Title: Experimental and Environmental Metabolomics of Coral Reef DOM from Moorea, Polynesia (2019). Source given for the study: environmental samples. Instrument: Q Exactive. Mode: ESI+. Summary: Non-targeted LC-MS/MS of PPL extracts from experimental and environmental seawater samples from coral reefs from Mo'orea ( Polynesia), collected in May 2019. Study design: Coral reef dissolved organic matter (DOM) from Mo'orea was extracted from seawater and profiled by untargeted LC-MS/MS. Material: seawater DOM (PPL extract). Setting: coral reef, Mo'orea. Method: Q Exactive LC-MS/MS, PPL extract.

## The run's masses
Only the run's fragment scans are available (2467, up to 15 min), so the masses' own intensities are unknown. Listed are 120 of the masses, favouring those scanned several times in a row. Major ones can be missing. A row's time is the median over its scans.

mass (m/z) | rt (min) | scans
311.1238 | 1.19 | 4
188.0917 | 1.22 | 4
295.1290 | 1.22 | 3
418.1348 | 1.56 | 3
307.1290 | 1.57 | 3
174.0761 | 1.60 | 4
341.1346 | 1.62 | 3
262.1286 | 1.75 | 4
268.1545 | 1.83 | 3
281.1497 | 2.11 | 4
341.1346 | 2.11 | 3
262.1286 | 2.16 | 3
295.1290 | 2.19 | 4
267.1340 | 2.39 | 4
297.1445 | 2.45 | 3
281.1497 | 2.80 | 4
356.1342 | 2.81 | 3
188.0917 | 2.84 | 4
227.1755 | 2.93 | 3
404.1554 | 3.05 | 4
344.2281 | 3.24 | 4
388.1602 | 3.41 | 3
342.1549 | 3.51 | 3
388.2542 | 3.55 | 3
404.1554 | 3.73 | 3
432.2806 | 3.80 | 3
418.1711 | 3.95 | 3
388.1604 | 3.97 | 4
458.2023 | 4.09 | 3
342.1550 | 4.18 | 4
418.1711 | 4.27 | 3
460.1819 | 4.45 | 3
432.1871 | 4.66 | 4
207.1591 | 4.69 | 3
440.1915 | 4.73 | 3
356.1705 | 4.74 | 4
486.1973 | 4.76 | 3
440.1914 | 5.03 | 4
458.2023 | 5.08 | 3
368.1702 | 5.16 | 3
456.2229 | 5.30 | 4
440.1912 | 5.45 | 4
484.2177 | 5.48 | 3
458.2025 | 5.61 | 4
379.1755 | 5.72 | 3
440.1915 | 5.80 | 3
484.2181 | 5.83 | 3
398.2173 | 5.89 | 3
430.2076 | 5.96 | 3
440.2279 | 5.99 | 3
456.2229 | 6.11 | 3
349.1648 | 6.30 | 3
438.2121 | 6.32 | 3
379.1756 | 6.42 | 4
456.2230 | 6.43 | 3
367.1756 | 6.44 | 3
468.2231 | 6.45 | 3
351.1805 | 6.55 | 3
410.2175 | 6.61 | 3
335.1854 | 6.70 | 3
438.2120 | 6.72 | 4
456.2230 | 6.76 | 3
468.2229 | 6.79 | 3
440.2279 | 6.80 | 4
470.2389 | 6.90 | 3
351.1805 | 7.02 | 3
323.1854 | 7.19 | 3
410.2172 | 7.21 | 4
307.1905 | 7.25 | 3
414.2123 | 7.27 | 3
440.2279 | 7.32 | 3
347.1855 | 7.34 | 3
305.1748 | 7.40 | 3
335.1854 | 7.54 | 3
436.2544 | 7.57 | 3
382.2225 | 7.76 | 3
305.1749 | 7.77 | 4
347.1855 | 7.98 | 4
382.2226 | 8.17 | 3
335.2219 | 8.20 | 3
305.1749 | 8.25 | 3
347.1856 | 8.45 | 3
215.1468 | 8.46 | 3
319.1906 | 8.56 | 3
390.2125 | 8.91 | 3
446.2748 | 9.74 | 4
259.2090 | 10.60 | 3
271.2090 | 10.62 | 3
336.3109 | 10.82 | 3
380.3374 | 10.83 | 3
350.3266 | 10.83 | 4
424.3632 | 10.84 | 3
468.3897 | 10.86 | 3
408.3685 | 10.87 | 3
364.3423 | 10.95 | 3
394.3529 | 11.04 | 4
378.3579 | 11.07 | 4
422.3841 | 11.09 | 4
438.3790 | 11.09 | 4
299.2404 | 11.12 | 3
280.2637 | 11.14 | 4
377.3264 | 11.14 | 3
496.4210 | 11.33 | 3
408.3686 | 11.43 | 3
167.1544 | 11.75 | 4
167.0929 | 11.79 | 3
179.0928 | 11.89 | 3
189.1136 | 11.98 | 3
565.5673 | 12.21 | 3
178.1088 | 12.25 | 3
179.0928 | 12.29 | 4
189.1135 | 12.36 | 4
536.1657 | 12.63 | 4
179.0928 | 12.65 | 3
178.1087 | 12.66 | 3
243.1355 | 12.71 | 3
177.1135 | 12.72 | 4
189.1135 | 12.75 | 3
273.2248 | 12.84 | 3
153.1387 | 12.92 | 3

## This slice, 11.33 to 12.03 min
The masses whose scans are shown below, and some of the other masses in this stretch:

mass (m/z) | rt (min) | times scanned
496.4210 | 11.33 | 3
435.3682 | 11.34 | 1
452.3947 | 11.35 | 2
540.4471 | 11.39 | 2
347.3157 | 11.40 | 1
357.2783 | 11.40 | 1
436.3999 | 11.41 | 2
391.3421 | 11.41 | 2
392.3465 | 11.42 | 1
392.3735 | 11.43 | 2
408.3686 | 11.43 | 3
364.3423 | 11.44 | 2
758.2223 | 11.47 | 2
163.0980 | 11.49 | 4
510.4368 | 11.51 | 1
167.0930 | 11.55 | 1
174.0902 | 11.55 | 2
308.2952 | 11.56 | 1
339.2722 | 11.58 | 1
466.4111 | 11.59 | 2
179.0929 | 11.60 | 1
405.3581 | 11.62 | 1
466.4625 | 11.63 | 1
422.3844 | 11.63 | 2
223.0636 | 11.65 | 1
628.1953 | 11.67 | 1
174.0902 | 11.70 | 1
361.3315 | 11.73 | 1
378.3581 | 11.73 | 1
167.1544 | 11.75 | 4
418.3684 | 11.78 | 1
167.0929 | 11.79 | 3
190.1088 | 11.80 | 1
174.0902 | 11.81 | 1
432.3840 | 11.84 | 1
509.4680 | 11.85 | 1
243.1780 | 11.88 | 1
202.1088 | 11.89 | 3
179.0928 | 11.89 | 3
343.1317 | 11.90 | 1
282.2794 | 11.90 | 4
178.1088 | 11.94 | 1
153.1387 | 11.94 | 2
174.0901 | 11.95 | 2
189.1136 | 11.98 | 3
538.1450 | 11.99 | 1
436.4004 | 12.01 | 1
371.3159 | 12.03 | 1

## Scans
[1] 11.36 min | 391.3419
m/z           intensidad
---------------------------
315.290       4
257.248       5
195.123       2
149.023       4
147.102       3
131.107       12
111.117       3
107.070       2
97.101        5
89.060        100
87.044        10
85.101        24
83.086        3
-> Composition C22H47O5+; not identified further. Estimated probability 1.00.
Assigned peaks: m/z 85.101 C6H13+; m/z 87.044 C4H7O2+; m/z 97.101 C7H13+; m/z 131.107 C7H15O2+; m/z 257.248 C16H33O2+

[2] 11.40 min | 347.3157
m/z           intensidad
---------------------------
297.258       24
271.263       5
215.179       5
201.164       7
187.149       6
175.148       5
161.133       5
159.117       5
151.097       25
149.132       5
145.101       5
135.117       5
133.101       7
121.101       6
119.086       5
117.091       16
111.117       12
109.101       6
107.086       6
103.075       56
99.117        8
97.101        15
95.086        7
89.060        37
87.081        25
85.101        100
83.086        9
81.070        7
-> C20H43O4+; most likely C20H42O4 as [M+H]+. No structure assigned. Estimated probability 0.91.
Assigned peaks: m/z 81.070 C6H9+; m/z 83.086 C6H11+; m/z 85.101 C6H13+; m/z 87.081 C5H11O+; m/z 95.086 C7H11+; m/z 97.101 C7H13+; m/z 99.117 C7H15+; m/z 103.075 C5H11O2+; m/z 107.086 C8H11+; m/z 109.101 C8H13+; m/z 111.117 C8H15+; m/z 117.091 C6H13O2+; m/z 119.086 C9H11+; m/z 121.101 C9H13+; m/z 133.101 C10H13+; m/z 135.117 C10H15+; m/z 149.132 C11H17+; m/z 151.097 C6H15O4+; m/z 161.133 C12H17+; m/z 175.148 C13H19+; m/z 271.263 C17H35O2+

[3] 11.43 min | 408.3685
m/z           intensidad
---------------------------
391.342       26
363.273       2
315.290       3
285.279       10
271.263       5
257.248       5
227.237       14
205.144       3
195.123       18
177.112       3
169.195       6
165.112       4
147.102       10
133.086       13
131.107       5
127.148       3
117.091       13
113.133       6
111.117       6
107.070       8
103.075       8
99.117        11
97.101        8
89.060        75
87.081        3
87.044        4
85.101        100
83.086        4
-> C22H50NO5+; most likely C22H46O5 as [M+NH4]+. No structure assigned. Estimated probability 0.95.
Assigned peaks: m/z 83.086 C6H11+; m/z 85.101 C6H13+; m/z 97.101 C7H13+; m/z 99.117 C7H15+; m/z 103.075 C5H11O2+; m/z 107.070 C4H11O3+; m/z 111.117 C8H15+; m/z 113.133 C8H17+; m/z 117.091 C6H13O2+; m/z 131.107 C7H15O2+; m/z 147.102 C7H15O3+; m/z 165.112 C7H17O4+; m/z 169.195 C12H25+; m/z 195.123 C8H19O5+; m/z 391.342 C22H47O5+
Possible structures for C22H46O5 [M+NH4]+ (probability): CCCCCCCCCCCCOCCOCCOCC(C)OCC(C)O (in silico), p=0.05; 2-[2-[2-(2-tetradecoxyethoxy)ethoxy]ethoxy]ethanol, CCCCCCCCCCCCCCOCCOCCOCCOCCO, p=0.05; other, p=0.90

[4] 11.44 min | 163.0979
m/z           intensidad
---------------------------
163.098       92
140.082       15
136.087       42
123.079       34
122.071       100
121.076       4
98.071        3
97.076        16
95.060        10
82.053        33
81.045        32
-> Composition C8H11N4+; not identified further. Estimated probability 1.00.
Assigned peaks: m/z 81.045 C4H5N2+; m/z 95.060 C5H7N2+; m/z 97.076 C5H9N2+; m/z 122.071 C6H8N3+; m/z 123.079 C6H9N3+•; m/z 136.087 C7H10N3+; m/z 163.098 C8H11N4+ precursor

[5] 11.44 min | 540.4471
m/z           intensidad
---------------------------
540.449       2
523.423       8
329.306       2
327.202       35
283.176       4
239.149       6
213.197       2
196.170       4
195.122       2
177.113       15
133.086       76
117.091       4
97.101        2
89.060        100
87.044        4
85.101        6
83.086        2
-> [M+NH4]+ of C28H58O8; a weak lead is CCCCCCCCCCCCCCOCCOCCOCCOCCOCCOCCOCCO or something close to it. Estimated probability 0.59.
Assigned peaks: m/z 85.101 C6H13+; m/z 87.044 C4H7O2+; m/z 239.149 C10H23O6+; m/z 327.202 C14H31O8+; m/z 540.449 C28H62NO8+ precursor

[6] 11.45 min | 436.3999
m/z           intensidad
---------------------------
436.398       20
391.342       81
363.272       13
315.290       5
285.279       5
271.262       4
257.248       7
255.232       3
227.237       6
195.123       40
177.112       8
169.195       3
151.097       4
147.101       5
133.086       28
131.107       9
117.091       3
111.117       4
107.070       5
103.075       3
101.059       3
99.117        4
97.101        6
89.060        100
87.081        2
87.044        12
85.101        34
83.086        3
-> [M+NH4]+ of C24H50O5; a weak lead is 2-[2-[2-(2-hexadecoxyethoxy)ethoxy]ethoxy]ethanol, CCCCCCCCCCCCCCCCOCCOCCOCCOCCO or something close to it. Estimated probability 0.61.
Assigned peaks: m/z 85.101 C6H13+; m/z 87.044 C4H7O2+; m/z 97.101 C7H13+; m/z 107.070 C4H11O3+; m/z 111.117 C8H15+; m/z 131.107 C7H15O2+; m/z 147.101 C7H15O3+; m/z 151.097 C6H15O4+; m/z 195.123 C8H19O5+; m/z 227.237 C15H31O+; m/z 391.342 C22H47O5+; m/z 436.398 C24H54NO5+ precursor

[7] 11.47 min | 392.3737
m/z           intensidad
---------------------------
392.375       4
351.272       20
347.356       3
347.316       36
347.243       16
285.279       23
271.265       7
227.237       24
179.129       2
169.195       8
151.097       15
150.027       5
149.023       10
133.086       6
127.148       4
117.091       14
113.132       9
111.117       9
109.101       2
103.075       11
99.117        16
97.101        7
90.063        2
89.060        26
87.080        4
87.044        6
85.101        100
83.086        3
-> C22H50NO4+; most likely C22H46O4 as [M+NH4]+. No structure assigned. Estimated probability 0.88.
Assigned peaks: m/z 85.101 C6H13+; m/z 87.044 C4H7O2+; m/z 87.080 C5H11O+; m/z 97.101 C7H13+; m/z 99.117 C7H15+; m/z 103.075 C5H11O2+; m/z 111.117 C8H15+; m/z 113.132 C8H17+; m/z 117.091 C6H13O2+; m/z 151.097 C6H15O4+; m/z 169.195 C12H25+; m/z 347.316 C20H43O4+; m/z 392.375 C22H50NO4+ precursor

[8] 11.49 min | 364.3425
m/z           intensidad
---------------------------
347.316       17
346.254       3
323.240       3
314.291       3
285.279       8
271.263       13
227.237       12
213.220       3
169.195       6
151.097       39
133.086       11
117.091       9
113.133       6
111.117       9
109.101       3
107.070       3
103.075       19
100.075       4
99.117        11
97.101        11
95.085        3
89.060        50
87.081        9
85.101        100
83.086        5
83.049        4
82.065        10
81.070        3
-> Elutes with scan 2, and together they fit one molecule, C20H42O4, as [M+H]+ there and [M+NH4]+ here. So this ion is probably C20H46NO4+.
Assigned peaks: m/z 83.049 C5H7O+; m/z 83.086 C6H11+; m/z 85.101 C6H13+; m/z 87.081 C5H11O+; m/z 97.101 C7H13+; m/z 99.117 C7H15+; m/z 103.075 C5H11O2+; m/z 111.117 C8H15+; m/z 113.133 C8H17+; m/z 117.091 C6H13O2+; m/z 151.097 C6H15O4+; m/z 169.195 C12H25+; m/z 271.263 C17H35O2+; m/z 285.279 C18H37O2+; m/z 347.316 C20H43O4+
Possible structures for C20H42O4 [M+NH4]+ (probability): 2-[2-(2-tetradecoxyethoxy)ethoxy]ethanol, CCCCCCCCCCCCCCOCCOCCOCCO, p=0.10; CCCCCCCCCCCCOCCOCC(C)OCC(C)O (in silico), p=0.06; other, p=0.84

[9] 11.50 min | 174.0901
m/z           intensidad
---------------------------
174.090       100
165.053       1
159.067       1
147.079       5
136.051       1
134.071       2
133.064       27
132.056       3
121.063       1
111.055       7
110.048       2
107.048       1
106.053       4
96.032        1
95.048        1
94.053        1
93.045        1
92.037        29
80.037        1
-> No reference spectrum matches. Formula: undetermined. Losses from the precursor: HCN to 147.079. Fragments with one fitting formula: 134.071 C7H8N3+, 132.056 C7H6N3+.

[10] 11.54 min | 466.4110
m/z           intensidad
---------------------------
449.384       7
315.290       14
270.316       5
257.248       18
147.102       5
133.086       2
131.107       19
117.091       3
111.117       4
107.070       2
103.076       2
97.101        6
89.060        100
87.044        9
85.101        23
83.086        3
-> C25H56NO6+; most likely C25H52O6 as [M+NH4]+. No structure assigned. Estimated probability 0.96.
Assigned peaks: m/z 85.101 C6H13+; m/z 87.044 C4H7O2+; m/z 97.101 C7H13+; m/z 131.107 C7H15O2+; m/z 147.102 C7H15O3+; m/z 270.316 C18H40N+; m/z 449.384 C25H53O6+
Possible structures for C25H52O6 [M+NH4]+ (probability): CCCCCCCCCCCCOCCOCCOCC(C)OCC(C)OCC(C)O (in silico), p=0.11; CCCCCCCCCCCCOCC(C)OCC(C)OCC(C)OCCOCCO, p=0.06; other, p=0.83

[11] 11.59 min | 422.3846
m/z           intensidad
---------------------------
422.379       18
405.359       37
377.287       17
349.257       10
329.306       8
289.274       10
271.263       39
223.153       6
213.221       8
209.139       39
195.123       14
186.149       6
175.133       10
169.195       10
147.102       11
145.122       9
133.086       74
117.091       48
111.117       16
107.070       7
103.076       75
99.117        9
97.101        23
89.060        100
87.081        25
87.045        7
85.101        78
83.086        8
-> C23H52NO5+; most likely C23H48O5 as [M+NH4]+. No structure assigned. Estimated probability 0.90.
Assigned peaks: m/z 83.086 C6H11+; m/z 85.101 C6H13+; m/z 87.045 C4H7O2+; m/z 87.081 C5H11O+; m/z 97.101 C7H13+; m/z 99.117 C7H15+; m/z 103.076 C5H11O2+; m/z 107.070 C4H11O3+; m/z 111.117 C8H15+; m/z 117.091 C6H13O2+; m/z 145.122 C8H17O2+; m/z 147.102 C7H15O3+; m/z 169.195 C12H25+; m/z 175.133 C9H19O3+; m/z 186.149 C10H20NO2+; m/z 195.123 C8H19O5+; m/z 209.139 C9H21O5+; m/z 213.221 C14H29O+; m/z 289.274 C17H37O3+; m/z 329.306 C20H41O3+; m/z 405.359 C23H49O5+
Possible structures for C23H48O5 [M+NH4]+ (probability): CCCCCCCCCCCCOCCOCC(C)OCC(C)OCC(C)O (in silico), p=0.17; other, p=0.83

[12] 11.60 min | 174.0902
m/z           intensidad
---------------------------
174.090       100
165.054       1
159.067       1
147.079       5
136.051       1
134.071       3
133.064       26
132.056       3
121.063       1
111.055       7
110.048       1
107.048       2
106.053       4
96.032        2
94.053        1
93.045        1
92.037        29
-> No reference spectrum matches. Formula: undetermined. Losses from the precursor: HCN to 147.079. Fragments with one fitting formula: 134.071 C7H8N3+, 132.056 C7H6N3+.

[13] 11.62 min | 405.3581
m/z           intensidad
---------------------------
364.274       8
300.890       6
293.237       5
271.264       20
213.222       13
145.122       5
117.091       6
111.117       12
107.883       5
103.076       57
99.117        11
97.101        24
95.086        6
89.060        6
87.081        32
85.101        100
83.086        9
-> Appears at about the same time as scan 11, and the two masses fit one molecule, C23H48O5, as [M+NH4]+ there and [M+H]+ here. That would make the ion C23H49O5+.
Assigned peaks: m/z 83.086 C6H11+; m/z 85.101 C6H13+; m/z 87.081 C5H11O+; m/z 95.086 C7H11+; m/z 97.101 C7H13+; m/z 99.117 C7H15+; m/z 103.076 C5H11O2+; m/z 111.117 C8H15+; m/z 117.091 C6H13O2+; m/z 145.122 C8H17O2+; m/z 213.222 C14H29O+; m/z 271.264 C17H35O2+
Possible structures for C23H48O5 [M+H]+ (probability): CCCCCCCCCCCCOCCOCC(C)OCC(C)OCC(C)O (in silico), p=0.17; other, p=0.83

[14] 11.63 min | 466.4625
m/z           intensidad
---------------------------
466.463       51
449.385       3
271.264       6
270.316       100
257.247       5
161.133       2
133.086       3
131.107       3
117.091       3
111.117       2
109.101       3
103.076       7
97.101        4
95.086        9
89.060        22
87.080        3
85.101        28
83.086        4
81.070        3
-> Precursor ion composition C30H60NO2+; no structure assigned.
Assigned peaks: m/z 85.101 C6H13+; m/z 95.086 C7H11+; m/z 97.101 C7H13+; m/z 103.076 C5H11O2+; m/z 257.247 C16H33O2+; m/z 270.316 C18H40N+; m/z 271.264 C17H35O2+; m/z 466.463 C30H60NO2+ precursor

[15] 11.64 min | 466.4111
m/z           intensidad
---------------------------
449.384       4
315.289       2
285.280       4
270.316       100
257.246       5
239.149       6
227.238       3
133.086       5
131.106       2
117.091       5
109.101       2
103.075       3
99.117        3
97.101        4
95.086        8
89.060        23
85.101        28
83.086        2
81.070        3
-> Tentative composition C25H56NO6+. Estimated probability 0.74.
Assigned peaks: m/z 85.101 C6H13+; m/z 95.086 C7H11+; m/z 117.091 C6H13O2+; m/z 239.149 C10H23O6+; m/z 270.316 C18H40N+

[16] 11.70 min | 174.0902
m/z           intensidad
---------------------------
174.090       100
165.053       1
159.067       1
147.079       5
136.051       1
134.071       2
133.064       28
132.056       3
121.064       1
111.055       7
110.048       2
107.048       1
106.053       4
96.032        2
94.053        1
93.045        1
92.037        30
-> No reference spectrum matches. Formula: undetermined. Losses from the precursor: HCN to 147.079. Fragments with one fitting formula: 134.071 C7H8N3+, 132.056 C7H6N3+.

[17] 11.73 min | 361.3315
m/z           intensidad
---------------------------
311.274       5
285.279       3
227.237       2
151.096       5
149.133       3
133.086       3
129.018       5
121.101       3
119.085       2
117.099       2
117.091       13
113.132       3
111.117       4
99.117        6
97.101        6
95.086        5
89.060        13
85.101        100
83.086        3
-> Composition C21H45O4+; not identified further. Estimated probability 1.00.
Assigned peaks: m/z 85.101 C6H13+; m/z 95.086 C7H11+; m/z 97.101 C7H13+; m/z 99.117 C7H15+; m/z 111.117 C8H15+; m/z 117.091 C6H13O2+; m/z 151.096 C6H15O4+

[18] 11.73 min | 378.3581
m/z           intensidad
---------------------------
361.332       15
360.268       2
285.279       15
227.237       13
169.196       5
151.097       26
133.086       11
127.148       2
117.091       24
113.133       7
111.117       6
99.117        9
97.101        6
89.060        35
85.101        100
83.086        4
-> [M+NH4]+ of C21H44O4; a weak lead is 1-[1-(1-dodecoxypropan-2-yloxy)propan-2-yloxy]propan-2-ol, CCCCCCCCCCCCOCC(C)OCC(C)OCC(C)O or something close to it. Estimated probability 0.57. Likely class: Organooxygen compounds.
Assigned peaks: m/z 85.101 C6H13+; m/z 97.101 C7H13+; m/z 99.117 C7H15+; m/z 111.117 C8H15+; m/z 113.133 C8H17+; m/z 117.091 C6H13O2+; m/z 151.097 C6H15O4+; m/z 169.196 C12H25+; m/z 285.279 C18H37O2+; m/z 361.332 C21H45O4+

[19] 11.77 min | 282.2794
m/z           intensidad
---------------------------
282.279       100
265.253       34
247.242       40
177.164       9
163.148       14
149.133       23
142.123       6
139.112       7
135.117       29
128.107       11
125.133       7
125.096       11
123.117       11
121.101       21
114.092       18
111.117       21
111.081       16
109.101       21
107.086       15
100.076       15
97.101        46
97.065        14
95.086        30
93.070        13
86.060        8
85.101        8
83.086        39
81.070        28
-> A weak lead: FA 18:1 amide, C18H35NO, [M+H]+. Estimated probability 0.64.
Assigned peaks: m/z 81.070 C6H9+; m/z 83.086 C6H11+; m/z 85.101 C6H13+; m/z 86.060 C4H8NO+; m/z 93.070 C7H9+; m/z 95.086 C7H11+; m/z 97.065 C6H9O+; m/z 97.101 C7H13+; m/z 100.076 C5H10NO+; m/z 107.086 C8H11+; m/z 109.101 C8H13+; m/z 111.081 C7H11O+; m/z 111.117 C8H15+; m/z 114.092 C6H12NO+; m/z 121.101 C9H13+; m/z 123.117 C9H15+; m/z 125.096 C8H13O+; m/z 125.133 C9H17+; m/z 128.107 C7H14NO+; m/z 135.117 C10H15+; m/z 139.112 C9H15O+; m/z 142.123 C8H16NO+; m/z 149.133 C11H17+; m/z 247.242 C18H31+; m/z 265.253 C18H33O+; m/z 282.279 C18H36NO+ precursor

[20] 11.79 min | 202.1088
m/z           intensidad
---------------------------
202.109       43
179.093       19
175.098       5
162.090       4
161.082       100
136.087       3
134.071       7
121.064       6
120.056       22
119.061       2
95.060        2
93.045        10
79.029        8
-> Composition C10H12N5+; not identified further. Estimated probability 0.99.
Assigned peaks: m/z 79.029 C4H3N2+; m/z 93.045 C5H5N2+; m/z 120.056 C6H6N3+; m/z 134.071 C7H8N3+; m/z 161.082 C8H9N4+; m/z 175.098 C9H11N4+; m/z 202.109 C10H12N5+ precursor

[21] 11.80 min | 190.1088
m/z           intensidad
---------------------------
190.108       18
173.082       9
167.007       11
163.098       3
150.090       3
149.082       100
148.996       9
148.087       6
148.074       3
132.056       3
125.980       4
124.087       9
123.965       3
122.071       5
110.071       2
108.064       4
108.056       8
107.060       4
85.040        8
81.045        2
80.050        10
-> Composition C9H12N5+; not identified further. Estimated probability 0.99.
Assigned peaks: m/z 80.050 C5H6N+; m/z 107.060 C6H7N2+; m/z 108.056 C5H6N3+; m/z 122.071 C6H8N3+; m/z 124.087 C6H10N3+; m/z 148.087 C8H10N3+; m/z 149.082 C7H9N4+; m/z 173.082 C9H9N4+; m/z 190.108 C9H12N5+ precursor

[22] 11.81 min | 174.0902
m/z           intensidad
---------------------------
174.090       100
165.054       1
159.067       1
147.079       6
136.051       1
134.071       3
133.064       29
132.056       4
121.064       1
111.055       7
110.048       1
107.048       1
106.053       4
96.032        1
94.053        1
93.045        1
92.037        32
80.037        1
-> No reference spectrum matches. Formula: undetermined. Losses from the precursor: HCN to 147.079. Fragments with one fitting formula: 134.071 C7H8N3+, 132.056 C7H6N3+.

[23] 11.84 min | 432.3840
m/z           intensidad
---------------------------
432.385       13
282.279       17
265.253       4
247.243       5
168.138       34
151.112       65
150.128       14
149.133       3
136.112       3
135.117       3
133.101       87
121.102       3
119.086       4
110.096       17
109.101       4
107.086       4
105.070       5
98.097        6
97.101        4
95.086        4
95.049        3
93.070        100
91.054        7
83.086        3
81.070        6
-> C28H50NO2+; most likely C28H49NO2 as [M+H]+. No structure assigned. Estimated probability 0.77.
Assigned peaks: m/z 81.070 C6H9+; m/z 91.054 C7H7+; m/z 93.070 C7H9+; m/z 98.097 C6H12N+; m/z 105.070 C8H9+; m/z 107.086 C8H11+; m/z 110.096 C7H12N+; m/z 133.101 C10H13+; m/z 150.128 C10H16N+; m/z 151.112 C10H15O+; m/z 168.138 C10H18NO+; m/z 247.243 C18H31+; m/z 282.279 C18H36NO+; m/z 432.385 C28H50NO2+ precursor

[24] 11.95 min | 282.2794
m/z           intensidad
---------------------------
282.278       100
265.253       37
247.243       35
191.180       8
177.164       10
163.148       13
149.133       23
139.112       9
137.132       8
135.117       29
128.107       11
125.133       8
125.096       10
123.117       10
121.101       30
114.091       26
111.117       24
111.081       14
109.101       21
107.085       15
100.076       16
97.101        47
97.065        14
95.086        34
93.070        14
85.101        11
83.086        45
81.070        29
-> A weak lead: FA 18:1 amide, C18H35NO, [M+H]+. Estimated probability 0.64.
Assigned peaks: m/z 81.070 C6H9+; m/z 83.086 C6H11+; m/z 85.101 C6H13+; m/z 93.070 C7H9+; m/z 95.086 C7H11+; m/z 97.065 C6H9O+; m/z 97.101 C7H13+; m/z 100.076 C5H10NO+; m/z 107.085 C8H11+; m/z 109.101 C8H13+; m/z 111.081 C7H11O+; m/z 111.117 C8H15+; m/z 114.091 C6H12NO+; m/z 121.101 C9H13+; m/z 123.117 C9H15+; m/z 125.096 C8H13O+; m/z 125.133 C9H17+; m/z 128.107 C7H14NO+; m/z 135.117 C10H15+; m/z 137.132 C10H17+; m/z 139.112 C9H15O+; m/z 149.133 C11H17+; m/z 247.243 C18H31+; m/z 265.253 C18H33O+; m/z 282.278 C18H36NO+ precursor

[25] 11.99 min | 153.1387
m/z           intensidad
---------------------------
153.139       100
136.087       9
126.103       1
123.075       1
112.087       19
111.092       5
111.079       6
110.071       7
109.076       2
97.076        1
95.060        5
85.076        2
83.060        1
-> Tentative composition C9H17N2+. This spectrum alone may not be enough to confirm it.

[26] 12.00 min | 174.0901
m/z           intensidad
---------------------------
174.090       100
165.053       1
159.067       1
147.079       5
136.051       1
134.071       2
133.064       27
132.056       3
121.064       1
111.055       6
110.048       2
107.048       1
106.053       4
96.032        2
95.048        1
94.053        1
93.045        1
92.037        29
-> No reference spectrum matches. Formula: undetermined. Losses from the precursor: HCN to 147.079. Fragments with one fitting formula: 134.071 C7H8N3+, 132.056 C7H6N3+.

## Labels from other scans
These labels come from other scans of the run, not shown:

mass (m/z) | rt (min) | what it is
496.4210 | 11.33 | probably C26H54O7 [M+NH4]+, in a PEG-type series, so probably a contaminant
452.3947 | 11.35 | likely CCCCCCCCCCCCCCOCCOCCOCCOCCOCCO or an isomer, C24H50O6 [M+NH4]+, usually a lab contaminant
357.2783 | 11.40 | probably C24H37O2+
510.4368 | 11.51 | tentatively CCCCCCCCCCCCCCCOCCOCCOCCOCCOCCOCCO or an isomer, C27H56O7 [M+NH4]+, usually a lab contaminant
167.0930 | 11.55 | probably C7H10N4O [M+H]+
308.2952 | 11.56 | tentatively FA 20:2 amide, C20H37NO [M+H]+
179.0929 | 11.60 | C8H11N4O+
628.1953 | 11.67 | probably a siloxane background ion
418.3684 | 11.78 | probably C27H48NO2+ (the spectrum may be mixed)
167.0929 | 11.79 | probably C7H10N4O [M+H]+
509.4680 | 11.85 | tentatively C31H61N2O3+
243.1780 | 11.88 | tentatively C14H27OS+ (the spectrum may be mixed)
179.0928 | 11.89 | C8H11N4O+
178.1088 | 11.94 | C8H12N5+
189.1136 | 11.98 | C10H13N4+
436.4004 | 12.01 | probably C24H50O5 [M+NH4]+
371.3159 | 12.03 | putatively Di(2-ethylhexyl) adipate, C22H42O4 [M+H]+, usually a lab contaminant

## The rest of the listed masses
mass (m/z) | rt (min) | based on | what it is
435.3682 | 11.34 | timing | probably [M+H]+ of the molecule that gives 452.3947 (likely CCCCCCCCCCCCCCOCCOCCOCCOCCOCCO or an isomer), usually a lab contaminant
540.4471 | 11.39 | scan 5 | tentatively CCCCCCCCCCCCCCOCCOCCOCCOCCOCCOCCOCCO or an isomer, C28H58O8 [M+NH4]+, usually a lab contaminant
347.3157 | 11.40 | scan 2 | probably C20H42O4 [M+H]+
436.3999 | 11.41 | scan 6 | tentatively 2-[2-[2-(2-hexadecoxyethoxy)ethoxy]ethoxy]ethanol or an isomer, C24H50O5 [M+NH4]+, usually a lab contaminant
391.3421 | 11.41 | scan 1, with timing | probably [M+H]+ of the molecule that gives 408.3686 (C22H46O5), in a PEG-type series, so probably a contaminant
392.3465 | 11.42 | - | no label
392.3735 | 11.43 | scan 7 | probably C22H46O4 [M+NH4]+
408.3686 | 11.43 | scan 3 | probably C22H46O5 [M+NH4]+, in a PEG-type series, so probably a contaminant
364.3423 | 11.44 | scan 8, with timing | probably [M+NH4]+ of the molecule that gives 347.3157 (C20H42O4)
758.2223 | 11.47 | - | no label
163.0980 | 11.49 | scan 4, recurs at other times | C8H11N4+ (perhaps background, or a peak's tail)
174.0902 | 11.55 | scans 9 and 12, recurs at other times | no label (perhaps background, or a peak's tail)
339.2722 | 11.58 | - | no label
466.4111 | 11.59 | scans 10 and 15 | probably C25H52O6 [M+NH4]+
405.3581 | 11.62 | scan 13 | probably C23H48O5 [M+H]+
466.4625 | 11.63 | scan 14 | C30H60NO2+
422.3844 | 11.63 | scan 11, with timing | probably [M+NH4]+ of the molecule that gives 405.3581 (C23H48O5)
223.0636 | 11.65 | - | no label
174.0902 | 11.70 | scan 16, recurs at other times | no label (perhaps background, or a peak's tail)
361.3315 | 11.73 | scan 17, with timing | probably [M+H]+ of the molecule that gives 378.3581 (C21H44O4), usually a lab contaminant
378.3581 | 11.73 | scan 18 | tentatively 1-[1-(1-dodecoxypropan-2-yloxy)propan-2-yloxy]propan-2-ol or an isomer, C21H44O4 [M+NH4]+, usually a lab contaminant
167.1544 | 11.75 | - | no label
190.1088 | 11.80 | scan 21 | C9H12N5+
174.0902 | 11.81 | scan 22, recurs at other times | no label (perhaps background, or a peak's tail)
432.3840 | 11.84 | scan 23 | probably C28H49NO2 [M+H]+
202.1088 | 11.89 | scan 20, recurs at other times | C10H12N5+ (perhaps background, or a peak's tail)
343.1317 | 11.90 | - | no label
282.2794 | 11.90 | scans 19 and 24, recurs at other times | tentatively FA 18:1 amide, C18H35NO [M+H]+, usually a lab contaminant (perhaps background, or a peak's tail)
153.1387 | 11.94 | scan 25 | tentatively C9H17N2+
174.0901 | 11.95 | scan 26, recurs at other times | no label (perhaps background, or a peak's tail)
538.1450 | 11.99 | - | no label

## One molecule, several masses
- At 11.35 min, 2 masses probably come from one molecule, likely CCCCCCCCCCCCCCOCCOCCOCCOCCOCCO or an isomer (C24H50O6), usually a lab contaminant: 452.3947 [M+NH4]+ and 435.3682 [M+H]+.
- At 11.40 min, 2 masses probably come from one molecule, C20H42O4: 347.3157 [M+H]+ and 364.3423 [M+NH4]+.
- At 11.43 min, 2 masses probably come from one molecule, C22H46O5, in a PEG-type series, so probably a contaminant: 408.3686 [M+NH4]+ and 391.3421 [M+H]+.
- At 11.62 min, 2 masses probably come from one molecule, C23H48O5: 405.3581 [M+H]+ and 422.3844 [M+NH4]+.
- At 11.73 min, 2 masses probably come from one molecule, tentatively 1-[1-(1-dodecoxypropan-2-yloxy)propan-2-yloxy]propan-2-ol or an isomer (C21H44O4), usually a lab contaminant: 378.3581 [M+NH4]+ and 361.3315 [M+H]+.